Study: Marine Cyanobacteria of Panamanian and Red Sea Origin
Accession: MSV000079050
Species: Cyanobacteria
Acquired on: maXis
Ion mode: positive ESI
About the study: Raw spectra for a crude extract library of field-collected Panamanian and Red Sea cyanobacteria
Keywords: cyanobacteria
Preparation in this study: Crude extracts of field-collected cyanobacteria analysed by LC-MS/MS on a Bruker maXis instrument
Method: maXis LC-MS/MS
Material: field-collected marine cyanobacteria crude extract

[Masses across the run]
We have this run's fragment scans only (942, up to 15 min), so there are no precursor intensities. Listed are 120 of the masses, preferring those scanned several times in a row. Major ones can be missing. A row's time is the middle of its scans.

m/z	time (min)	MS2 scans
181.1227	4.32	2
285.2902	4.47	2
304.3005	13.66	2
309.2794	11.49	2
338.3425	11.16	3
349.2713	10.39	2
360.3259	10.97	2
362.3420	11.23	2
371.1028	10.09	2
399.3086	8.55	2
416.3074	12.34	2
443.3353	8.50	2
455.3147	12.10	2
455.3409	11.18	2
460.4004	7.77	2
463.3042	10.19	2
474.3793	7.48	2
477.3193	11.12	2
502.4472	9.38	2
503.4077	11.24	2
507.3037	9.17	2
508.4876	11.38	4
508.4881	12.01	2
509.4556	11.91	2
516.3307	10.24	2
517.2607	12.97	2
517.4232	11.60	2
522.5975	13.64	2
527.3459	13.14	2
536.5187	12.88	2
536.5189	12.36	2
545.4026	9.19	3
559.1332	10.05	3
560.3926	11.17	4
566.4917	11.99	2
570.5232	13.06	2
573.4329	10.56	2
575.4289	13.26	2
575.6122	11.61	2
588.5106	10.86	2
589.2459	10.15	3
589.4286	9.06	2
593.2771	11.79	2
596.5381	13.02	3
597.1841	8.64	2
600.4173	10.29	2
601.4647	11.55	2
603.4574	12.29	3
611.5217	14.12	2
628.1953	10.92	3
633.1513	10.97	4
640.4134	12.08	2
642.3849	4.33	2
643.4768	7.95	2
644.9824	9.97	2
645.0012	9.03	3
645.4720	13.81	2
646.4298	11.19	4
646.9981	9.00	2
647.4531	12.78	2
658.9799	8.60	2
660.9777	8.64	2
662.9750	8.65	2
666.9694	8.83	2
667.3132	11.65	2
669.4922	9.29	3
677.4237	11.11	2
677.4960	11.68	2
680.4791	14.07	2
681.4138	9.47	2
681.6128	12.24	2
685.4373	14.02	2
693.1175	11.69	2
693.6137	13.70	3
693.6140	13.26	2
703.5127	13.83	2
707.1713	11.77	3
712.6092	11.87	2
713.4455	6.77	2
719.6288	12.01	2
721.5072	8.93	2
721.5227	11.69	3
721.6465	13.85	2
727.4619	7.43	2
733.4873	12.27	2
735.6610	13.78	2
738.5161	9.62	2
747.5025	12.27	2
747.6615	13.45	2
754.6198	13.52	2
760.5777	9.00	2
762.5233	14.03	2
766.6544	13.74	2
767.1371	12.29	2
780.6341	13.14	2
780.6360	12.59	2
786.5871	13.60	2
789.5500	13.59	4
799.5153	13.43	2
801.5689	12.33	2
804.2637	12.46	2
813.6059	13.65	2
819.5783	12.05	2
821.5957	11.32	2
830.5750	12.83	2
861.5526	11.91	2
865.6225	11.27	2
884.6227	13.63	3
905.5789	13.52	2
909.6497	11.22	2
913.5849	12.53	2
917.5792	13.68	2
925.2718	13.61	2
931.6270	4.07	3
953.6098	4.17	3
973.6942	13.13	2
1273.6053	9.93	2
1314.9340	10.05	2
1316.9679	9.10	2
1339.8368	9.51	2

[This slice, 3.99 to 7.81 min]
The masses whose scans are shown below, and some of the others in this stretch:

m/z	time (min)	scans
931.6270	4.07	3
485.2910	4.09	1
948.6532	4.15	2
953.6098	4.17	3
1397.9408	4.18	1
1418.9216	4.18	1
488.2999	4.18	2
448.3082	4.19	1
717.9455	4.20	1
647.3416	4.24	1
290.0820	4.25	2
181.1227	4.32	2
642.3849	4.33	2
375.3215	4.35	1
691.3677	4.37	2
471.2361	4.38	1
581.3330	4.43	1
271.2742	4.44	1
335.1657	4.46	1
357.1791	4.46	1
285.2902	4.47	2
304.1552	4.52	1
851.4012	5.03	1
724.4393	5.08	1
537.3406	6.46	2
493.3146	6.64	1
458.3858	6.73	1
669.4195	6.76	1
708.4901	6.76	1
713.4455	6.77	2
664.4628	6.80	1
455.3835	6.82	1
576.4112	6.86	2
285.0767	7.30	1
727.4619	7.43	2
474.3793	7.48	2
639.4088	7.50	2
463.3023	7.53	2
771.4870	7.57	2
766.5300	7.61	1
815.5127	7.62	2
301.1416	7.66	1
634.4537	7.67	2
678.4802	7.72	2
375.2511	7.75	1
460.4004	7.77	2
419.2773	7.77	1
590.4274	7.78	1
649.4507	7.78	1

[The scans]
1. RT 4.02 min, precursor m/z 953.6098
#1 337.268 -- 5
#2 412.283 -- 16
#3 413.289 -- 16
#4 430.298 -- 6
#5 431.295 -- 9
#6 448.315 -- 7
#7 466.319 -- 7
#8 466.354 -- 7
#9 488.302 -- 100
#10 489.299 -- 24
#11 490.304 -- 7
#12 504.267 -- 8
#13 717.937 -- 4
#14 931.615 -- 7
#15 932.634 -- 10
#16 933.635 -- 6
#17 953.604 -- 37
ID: Composition C52H86N2NaO12+; not identified further. Likely class: Steroids and steroid derivatives.

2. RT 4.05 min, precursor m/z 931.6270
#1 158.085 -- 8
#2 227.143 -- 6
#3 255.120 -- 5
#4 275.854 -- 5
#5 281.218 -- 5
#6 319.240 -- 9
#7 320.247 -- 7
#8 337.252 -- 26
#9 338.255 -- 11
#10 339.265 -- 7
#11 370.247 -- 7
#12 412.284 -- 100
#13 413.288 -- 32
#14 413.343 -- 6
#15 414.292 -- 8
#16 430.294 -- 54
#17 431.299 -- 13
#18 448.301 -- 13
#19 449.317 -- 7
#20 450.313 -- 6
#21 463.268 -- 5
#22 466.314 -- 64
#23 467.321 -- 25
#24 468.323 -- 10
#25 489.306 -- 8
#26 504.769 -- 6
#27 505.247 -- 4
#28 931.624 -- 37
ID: Composition C52H87N2O12+; not identified further. Likely class: Steroids and steroid derivatives.
Peak assignments:
931.624 precursor
450.313 C33H40N+
430.294 C26H40NO4+
413.343 C28H45O2+
412.284 C26H38NO3+
227.143 C16H19O+

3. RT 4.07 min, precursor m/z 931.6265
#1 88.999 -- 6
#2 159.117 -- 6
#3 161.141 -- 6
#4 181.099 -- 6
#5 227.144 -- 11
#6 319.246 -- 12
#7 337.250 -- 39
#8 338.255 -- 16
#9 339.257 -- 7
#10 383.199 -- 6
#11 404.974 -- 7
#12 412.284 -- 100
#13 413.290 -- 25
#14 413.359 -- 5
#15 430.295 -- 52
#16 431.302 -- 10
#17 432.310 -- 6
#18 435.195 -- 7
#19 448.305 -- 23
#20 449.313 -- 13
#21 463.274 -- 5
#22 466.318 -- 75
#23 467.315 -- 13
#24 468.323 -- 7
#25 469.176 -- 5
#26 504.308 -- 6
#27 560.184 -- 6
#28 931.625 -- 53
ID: Composition C52H87N2O12+; not identified further. Likely class: Steroids and steroid derivatives.
Peak assignments:
931.625 precursor
504.308 C32H42NO4+
466.318 C26H44NO6+
432.310 C26H42NO4+
430.295 C26H40NO4+
413.359 C25H49O4+
412.284 C26H38NO3+
227.144 C16H19O+
159.117 C12H15+

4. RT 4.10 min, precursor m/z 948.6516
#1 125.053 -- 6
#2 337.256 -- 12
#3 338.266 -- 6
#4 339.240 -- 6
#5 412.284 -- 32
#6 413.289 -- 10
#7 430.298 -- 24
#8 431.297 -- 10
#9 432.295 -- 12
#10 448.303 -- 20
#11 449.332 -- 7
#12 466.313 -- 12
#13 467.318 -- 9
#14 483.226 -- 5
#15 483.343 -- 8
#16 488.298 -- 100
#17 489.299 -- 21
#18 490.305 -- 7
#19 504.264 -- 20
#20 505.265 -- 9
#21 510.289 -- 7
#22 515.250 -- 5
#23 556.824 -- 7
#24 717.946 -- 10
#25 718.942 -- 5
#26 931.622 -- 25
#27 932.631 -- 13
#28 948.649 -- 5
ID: Tentatively glycocholic acid, CC(CCC(=O)NCC(=O)O)C1CCC2C3C(O)CC4CC(O)CCC4(C)C3CC(O)C12C or a related isomer (C26H43NO6, [2M+NH4]+). This ion alone may not settle the call.
Peak assignments:
948.649 precursor
931.622 C52H87N2O12+ (NH3 lost)

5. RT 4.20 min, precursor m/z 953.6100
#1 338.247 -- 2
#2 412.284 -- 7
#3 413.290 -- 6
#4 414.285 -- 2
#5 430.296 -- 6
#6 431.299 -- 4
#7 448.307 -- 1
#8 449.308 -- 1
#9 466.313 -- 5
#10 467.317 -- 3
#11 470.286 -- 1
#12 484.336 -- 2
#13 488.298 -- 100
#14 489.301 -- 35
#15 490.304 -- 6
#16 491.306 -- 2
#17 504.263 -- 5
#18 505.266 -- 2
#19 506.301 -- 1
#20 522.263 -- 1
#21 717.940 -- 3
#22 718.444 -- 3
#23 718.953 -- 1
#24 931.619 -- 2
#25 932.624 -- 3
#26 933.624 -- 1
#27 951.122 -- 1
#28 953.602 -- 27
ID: Comes out with scan 4, and together they fit one molecule, C26H43NO6, as [2M+NH4]+ there and [2M+Na]+ here. That would make the ion C52H86N2NaO12+.

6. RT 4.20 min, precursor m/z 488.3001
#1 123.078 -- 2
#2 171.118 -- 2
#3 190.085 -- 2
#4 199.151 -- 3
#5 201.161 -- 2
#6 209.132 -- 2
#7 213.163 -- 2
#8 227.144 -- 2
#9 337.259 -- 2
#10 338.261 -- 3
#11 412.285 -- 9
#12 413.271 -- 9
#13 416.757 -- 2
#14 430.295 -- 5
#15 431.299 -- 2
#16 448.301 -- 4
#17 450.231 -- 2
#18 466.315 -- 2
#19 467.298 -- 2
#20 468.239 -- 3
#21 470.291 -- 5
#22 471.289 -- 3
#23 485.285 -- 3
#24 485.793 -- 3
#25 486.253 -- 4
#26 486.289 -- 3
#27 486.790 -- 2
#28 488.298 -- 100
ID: Elutes with scan 4, and the two masses fit one molecule, C26H43NO6, as [2M+NH4]+ there and [M+Na]+ here. That would make the ion C26H43NNaO6+.
Peak assignments:
488.298 precursor
470.291 C26H41NNaO5+ (H2O lost)
337.259 C17H37O6+ (C9H6NNa lost)
227.144 C16H19O+
171.118 C13H15+
123.078 C6H12NaO+

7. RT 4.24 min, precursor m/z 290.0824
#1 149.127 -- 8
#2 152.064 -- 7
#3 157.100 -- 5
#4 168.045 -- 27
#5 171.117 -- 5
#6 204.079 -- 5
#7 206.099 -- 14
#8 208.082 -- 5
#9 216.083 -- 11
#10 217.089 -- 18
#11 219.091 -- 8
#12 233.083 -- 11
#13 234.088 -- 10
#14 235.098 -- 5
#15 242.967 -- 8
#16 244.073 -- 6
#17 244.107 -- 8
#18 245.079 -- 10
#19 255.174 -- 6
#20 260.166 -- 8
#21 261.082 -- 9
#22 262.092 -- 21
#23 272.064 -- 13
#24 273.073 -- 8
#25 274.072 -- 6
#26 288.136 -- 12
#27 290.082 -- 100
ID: Best ion formula, uncertain: C18H12NO3+.

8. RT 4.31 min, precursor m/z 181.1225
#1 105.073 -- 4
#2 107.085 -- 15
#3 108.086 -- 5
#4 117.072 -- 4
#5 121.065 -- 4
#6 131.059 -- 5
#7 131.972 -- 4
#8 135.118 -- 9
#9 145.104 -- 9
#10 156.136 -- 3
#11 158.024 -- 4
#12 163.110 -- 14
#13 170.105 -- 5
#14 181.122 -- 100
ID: Ion C11H17O2+, likely [M+H]+ of C11H16O2; structure open.

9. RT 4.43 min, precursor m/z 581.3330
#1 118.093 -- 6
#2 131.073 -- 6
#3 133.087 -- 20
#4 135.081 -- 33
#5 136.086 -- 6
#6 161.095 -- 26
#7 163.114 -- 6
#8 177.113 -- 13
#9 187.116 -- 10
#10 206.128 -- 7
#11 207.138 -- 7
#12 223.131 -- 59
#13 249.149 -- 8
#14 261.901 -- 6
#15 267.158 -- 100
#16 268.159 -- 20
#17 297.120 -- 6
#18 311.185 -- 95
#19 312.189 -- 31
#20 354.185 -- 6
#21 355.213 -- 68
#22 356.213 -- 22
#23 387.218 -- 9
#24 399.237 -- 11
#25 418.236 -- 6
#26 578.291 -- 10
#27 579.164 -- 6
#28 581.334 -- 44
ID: Best ion formula, uncertain: C31H49O10+.
Structure candidates for C31H48O10 [M+H]+, most likely first:
CC(C)(c1ccc(OCCOCCOCCOCCO)cc1)c1ccc(OCCOCCOCCOCCO)cc1: 0.20
CCC(c1ccc(OCCOCCOCCOCCO)cc1)c1ccc(OCCOCCOCCOCCO)cc1: 0.19
CC(C)(c1ccc(OCCOCCOCCO)cc1)c1ccc(OCCOCCOCCOCCO)c(CCO)c1: 0.09
something else: 0.52
Peak assignments:
581.334 precursor
399.237 C21H35O7+ (C10H14O3 lost)
355.213 C19H31O6+
311.185 C17H27O5+
297.120 C11H21O9+
267.158 C15H23O4+
249.149 C15H21O3+
223.131 C13H19O3+
207.138 C13H19O2+
177.113 C8H17O4+
161.095 C11H13O+
135.081 C9H11O+
133.087 C6H13O3+

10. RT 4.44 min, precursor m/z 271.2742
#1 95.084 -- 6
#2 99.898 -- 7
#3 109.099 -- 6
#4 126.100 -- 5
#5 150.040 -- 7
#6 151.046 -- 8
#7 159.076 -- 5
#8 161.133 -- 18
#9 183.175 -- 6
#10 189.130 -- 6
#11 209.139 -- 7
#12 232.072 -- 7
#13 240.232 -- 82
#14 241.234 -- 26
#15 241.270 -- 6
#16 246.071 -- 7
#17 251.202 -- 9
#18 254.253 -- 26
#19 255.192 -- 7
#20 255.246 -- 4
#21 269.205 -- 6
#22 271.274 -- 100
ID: Tentatively putrescine-C12:0, CCCCCCCCCCCC(=O)NCCCCN or a related isomer (C16H34N2O, [M+H]+).
Structure candidates for C16H34N2O [M+H]+, most likely first:
putrescine-C12:0, CCCCCCCCCCCC(=O)NCCCCN: 0.09
N-[3-(methylamino)propyl]dodecanamide, CCCCCCCCCCCC(=O)NCCCNC: 0.03
something else: 0.88
Peak assignments:
271.274 precursor
255.246 C15H31N2O+ (CH4 lost)
240.232 C15H30NO+ (CH5N lost)
183.175 C12H23O+ (C4H12N2 lost)
95.084 C7H11+

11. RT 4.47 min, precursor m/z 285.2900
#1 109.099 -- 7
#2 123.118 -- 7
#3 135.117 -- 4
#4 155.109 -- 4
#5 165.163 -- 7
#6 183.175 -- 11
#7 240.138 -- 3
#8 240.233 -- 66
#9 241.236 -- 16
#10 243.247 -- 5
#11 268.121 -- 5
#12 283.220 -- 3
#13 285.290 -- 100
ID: Ion C17H37N2O+, likely [M+H]+ of C17H36N2O; structure open.
Peak assignments:
285.290 precursor
240.233 C15H30NO+ (C2H7N lost)
183.175 C12H23O+ (C5H14N2 lost)
135.117 C10H15+
123.118 C9H15+

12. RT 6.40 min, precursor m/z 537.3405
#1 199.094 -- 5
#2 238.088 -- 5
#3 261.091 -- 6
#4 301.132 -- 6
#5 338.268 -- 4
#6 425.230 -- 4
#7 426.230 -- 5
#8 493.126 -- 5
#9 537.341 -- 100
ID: Best ion formula, uncertain: C28H50NaO8+. A better scan would help confirm this.

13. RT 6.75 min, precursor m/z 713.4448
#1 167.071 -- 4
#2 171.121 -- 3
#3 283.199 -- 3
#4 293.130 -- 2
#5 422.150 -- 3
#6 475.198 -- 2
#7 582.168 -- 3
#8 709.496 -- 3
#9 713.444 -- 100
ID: Composition C36H66NaO12+; not identified further. This ion alone may not settle the call.

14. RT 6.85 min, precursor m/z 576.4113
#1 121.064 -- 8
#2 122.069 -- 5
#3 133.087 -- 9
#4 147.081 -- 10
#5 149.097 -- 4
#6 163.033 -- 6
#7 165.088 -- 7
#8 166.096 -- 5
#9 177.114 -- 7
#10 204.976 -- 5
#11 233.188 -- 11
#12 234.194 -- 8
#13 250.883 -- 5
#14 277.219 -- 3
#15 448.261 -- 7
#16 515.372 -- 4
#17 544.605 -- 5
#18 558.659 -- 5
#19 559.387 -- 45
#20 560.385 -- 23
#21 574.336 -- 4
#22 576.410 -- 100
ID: Composition C30H58NO9+; not identified further. Likely class: Benzene and substituted derivatives.
Peak assignments:
576.410 precursor
560.385 C29H54NO9+ (CH4 lost)
559.387 C30H55O9+ (NH3 lost)
277.219 C18H29O2+
233.188 C16H25O+
149.097 C10H13O+
147.081 C10H11O+
133.087 C6H13O3+
121.064 C8H9O+

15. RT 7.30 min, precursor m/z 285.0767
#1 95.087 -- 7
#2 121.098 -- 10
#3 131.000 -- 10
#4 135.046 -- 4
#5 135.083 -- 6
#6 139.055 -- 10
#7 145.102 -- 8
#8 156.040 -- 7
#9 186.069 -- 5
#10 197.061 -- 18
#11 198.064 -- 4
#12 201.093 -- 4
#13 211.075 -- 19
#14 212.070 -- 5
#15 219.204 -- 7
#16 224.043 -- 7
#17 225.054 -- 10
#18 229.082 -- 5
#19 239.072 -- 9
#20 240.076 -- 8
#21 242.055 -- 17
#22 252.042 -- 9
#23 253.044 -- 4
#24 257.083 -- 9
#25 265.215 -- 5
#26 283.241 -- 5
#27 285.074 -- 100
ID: Ion C16H13O5+, likely [M+H]+ of C16H12O5; structure open.
Structure candidates for C16H12O5 [M+H]+, most likely first:
Physcion, COc1cc(O)c2c(c1)C(=O)c1cc(C)cc(O)c1C2=O: 0.26
Isoviocristin, COc1cc(O)c2c(O)c3c(cc2c1)C(=O)C(C)=CC3=O: 0.03
something else: 0.71
Peak assignments:
285.074 precursor
257.083 C15H13O4+ (CO lost)
239.072 C15H11O3+ (CH2O2 lost)
225.054 C14H9O3+ (C2H4O2 lost)
211.075 C14H11O2+ (C2H2O3 lost)
201.093 C13H13O2+ (C3O3 lost)
197.061 C13H9O2+ (C3H4O3 lost)
139.055 C11H7+ (C5H6O5 lost)

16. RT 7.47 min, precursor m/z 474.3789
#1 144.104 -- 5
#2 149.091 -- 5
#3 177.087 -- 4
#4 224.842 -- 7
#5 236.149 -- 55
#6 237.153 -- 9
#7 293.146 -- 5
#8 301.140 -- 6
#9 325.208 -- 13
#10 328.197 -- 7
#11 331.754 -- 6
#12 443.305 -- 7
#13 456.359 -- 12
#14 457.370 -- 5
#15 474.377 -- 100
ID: Best ion formula, uncertain: C26H52NO6+.

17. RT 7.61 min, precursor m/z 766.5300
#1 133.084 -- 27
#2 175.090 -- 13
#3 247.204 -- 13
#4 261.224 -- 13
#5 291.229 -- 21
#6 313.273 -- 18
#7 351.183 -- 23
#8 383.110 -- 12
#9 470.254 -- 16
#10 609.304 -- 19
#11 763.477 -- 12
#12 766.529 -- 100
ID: Best ion formula, uncertain: C39H76NO13+.
Structure candidates for C39H72O13 [M+NH4]+, most likely first:
CCCCCCCCCc1ccc(OCCOCCOCCOCCOCCOCCOCCOCCOCCOCCOCCOCCO)cc1: 0.27
something else: 0.73
Peak assignments:
766.529 precursor
351.183 C19H27O6+
313.273 C19H37O3+
291.229 C19H31O2+
261.224 C18H29O+
247.204 C17H27O+
133.084 C6H13O3+

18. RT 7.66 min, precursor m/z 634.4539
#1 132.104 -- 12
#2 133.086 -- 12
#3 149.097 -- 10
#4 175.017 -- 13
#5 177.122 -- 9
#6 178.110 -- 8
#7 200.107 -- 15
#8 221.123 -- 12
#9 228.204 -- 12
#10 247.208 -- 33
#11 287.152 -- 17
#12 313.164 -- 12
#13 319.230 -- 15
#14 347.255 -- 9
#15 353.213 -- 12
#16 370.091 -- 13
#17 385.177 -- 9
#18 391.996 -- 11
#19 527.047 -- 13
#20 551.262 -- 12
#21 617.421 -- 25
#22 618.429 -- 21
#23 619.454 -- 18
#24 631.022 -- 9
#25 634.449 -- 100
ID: Best ion formula, uncertain: C33H64NO10+.
Peak assignments:
634.449 precursor
617.421 C33H61O10+ (NH3 lost)
347.255 C22H35O3+
313.164 C16H25O6+
247.208 C17H27O+
200.107 C13H14NO+
149.097 C10H13O+
133.086 C6H13O3+

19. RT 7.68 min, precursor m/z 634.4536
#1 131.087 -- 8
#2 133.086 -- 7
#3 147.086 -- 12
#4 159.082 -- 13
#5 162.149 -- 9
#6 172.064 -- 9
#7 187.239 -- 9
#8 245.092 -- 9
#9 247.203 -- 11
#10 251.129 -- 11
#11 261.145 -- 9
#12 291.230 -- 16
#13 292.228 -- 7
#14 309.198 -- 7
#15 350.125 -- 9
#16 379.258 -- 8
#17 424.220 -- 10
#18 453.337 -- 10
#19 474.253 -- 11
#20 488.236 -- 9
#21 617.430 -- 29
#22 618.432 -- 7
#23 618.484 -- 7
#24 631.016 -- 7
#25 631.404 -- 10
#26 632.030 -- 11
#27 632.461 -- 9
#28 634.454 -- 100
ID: Best ion formula, uncertain: C33H64NO10+. A better scan would help confirm this.
Peak assignments:
634.454 precursor
617.430 C33H61O10+ (NH3 lost)
453.337 C23H49O8+ (C10H15NO2 lost)
424.220 C18H34NO10+
292.228 C18H30NO2+
291.230 C19H31O2+
251.129 C14H19O4+
162.149 C8H20NO2+
159.082 C11H11O+
133.086 C6H13O3+
131.087 C10H11+

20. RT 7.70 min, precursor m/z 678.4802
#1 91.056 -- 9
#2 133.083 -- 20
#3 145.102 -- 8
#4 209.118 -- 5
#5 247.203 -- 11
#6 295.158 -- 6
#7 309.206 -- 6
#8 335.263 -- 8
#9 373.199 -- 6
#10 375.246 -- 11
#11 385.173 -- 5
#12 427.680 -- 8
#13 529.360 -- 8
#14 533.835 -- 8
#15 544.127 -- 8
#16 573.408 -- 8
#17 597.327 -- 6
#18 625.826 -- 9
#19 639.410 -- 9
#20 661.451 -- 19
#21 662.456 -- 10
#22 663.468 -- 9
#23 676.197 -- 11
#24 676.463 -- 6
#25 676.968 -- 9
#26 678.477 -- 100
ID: Best ion formula, uncertain: C35H68NO11+. A better scan would help confirm this.

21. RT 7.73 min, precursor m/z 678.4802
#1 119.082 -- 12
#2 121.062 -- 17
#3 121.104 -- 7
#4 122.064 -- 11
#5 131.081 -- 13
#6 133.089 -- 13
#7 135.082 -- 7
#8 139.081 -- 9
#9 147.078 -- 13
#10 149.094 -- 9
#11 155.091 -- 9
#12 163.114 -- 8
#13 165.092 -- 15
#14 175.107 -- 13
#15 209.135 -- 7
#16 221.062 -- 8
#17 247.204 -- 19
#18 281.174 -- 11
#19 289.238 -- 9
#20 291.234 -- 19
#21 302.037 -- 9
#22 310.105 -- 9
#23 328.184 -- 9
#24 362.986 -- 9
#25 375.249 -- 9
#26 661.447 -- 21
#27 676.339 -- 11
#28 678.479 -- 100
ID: Best ion formula, uncertain: C35H68NO11+. A better scan would help confirm this.
Peak assignments:
678.479 precursor
661.447 C35H65O11+ (NH3 lost)
291.234 C19H31O2+
289.238 C16H33O4+
281.174 C16H25O4+
247.204 C17H27O+
221.062 C15H9O2+
209.135 C16H17+
165.092 C10H13O2+
163.114 C11H15O+
149.094 C10H13O+
135.082 C9H11O+

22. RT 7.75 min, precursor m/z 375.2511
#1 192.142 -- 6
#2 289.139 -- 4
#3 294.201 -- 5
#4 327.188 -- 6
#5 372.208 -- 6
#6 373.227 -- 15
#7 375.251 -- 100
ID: Best ion formula, uncertain: C21H36NaO4+. This ion alone may not settle the call.

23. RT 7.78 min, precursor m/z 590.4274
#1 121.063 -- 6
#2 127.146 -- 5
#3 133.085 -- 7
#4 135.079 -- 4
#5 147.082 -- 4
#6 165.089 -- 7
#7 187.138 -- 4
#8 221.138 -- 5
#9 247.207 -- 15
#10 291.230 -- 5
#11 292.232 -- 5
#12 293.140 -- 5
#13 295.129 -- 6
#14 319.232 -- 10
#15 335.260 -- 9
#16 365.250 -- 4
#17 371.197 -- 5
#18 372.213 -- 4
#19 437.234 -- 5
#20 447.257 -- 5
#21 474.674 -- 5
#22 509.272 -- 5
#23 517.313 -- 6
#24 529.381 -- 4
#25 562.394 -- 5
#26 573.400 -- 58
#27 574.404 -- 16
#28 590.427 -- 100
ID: Tentatively CCCCCCCCCc1ccc(OCCOCCOCCOCCOCCOCCOCCOCCO)cc1 (C31H56O9, [M+NH4]+). A better scan would help confirm this.
Structure candidates for C31H56O9 [M+NH4]+, most likely first:
CCCCCCCCCc1ccc(OCCOCCOCCOCCOCCOCCOCCOCCO)cc1: 0.58
something else: 0.42
Peak assignments:
573.400 C31H57O9+ (NH3 lost)
562.394 C29H56NO9+ (C2H4 lost)
447.257 C22H39O9+ (C9H21N lost)
365.250 C18H37O7+
293.140 C16H21O5+
291.230 C19H31O2+
247.207 C17H27O+
147.082 C10H11O+

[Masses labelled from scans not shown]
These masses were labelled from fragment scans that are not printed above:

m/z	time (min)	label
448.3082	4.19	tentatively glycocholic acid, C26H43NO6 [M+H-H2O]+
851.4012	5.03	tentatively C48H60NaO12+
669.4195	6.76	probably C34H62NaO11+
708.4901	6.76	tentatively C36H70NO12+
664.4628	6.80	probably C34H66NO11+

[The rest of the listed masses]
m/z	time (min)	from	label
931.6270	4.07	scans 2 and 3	C52H87N2O12+
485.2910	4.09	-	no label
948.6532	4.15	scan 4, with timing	probably [2M+NH4]+ of the molecule that gives 448.3082 (tentatively glycocholic acid)
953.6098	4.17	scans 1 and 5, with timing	probably [2M+Na]+ of the molecule that gives 448.3082 (tentatively glycocholic acid)
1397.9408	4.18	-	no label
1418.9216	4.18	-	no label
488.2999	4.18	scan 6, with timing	probably [M+Na]+ of the molecule that gives 448.3082 (tentatively glycocholic acid)
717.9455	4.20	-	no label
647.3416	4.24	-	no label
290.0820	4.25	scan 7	tentatively C18H12NO3+
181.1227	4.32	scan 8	probably C11H16O2 [M+H]+
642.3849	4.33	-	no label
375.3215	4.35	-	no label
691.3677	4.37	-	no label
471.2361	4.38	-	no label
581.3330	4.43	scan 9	tentatively C31H49O10+
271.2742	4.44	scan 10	tentatively putrescine-C12:0 or an isomer, C16H34N2O [M+H]+
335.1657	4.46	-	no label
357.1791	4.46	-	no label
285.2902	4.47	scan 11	probably C17H36N2O [M+H]+
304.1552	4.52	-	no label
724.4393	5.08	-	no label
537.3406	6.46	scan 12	tentatively C28H50NaO8+
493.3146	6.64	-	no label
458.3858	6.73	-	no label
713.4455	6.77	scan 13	probably C36H66NaO12+
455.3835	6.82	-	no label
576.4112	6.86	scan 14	C30H58NO9+
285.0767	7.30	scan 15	probably C16H12O5 [M+H]+
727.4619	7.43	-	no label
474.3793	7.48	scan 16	tentatively C26H52NO6+
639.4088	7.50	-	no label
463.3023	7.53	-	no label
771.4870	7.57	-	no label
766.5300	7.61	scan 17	tentatively C39H76NO13+
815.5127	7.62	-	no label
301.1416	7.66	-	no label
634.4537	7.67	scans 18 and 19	tentatively C33H64NO10+
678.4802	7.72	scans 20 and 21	tentatively C35H68NO11+
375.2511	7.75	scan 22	tentatively C21H36NaO4+
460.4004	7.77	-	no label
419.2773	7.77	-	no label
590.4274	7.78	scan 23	tentatively CCCCCCCCCc1ccc(OCCOCCOCCOCCOCCOCCOCCOCCO)cc1, C31H56O9 [M+NH4]+, usually a lab contaminant
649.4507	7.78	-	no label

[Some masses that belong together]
- At 4.19 min, 4 masses probably come from one molecule, tentatively glycocholic acid (C26H43NO6): 448.3082 [M+H-H2O]+, 488.2999 [M+Na]+, 953.6098 [2M+Na]+ and 948.6532 [2M+NH4]+.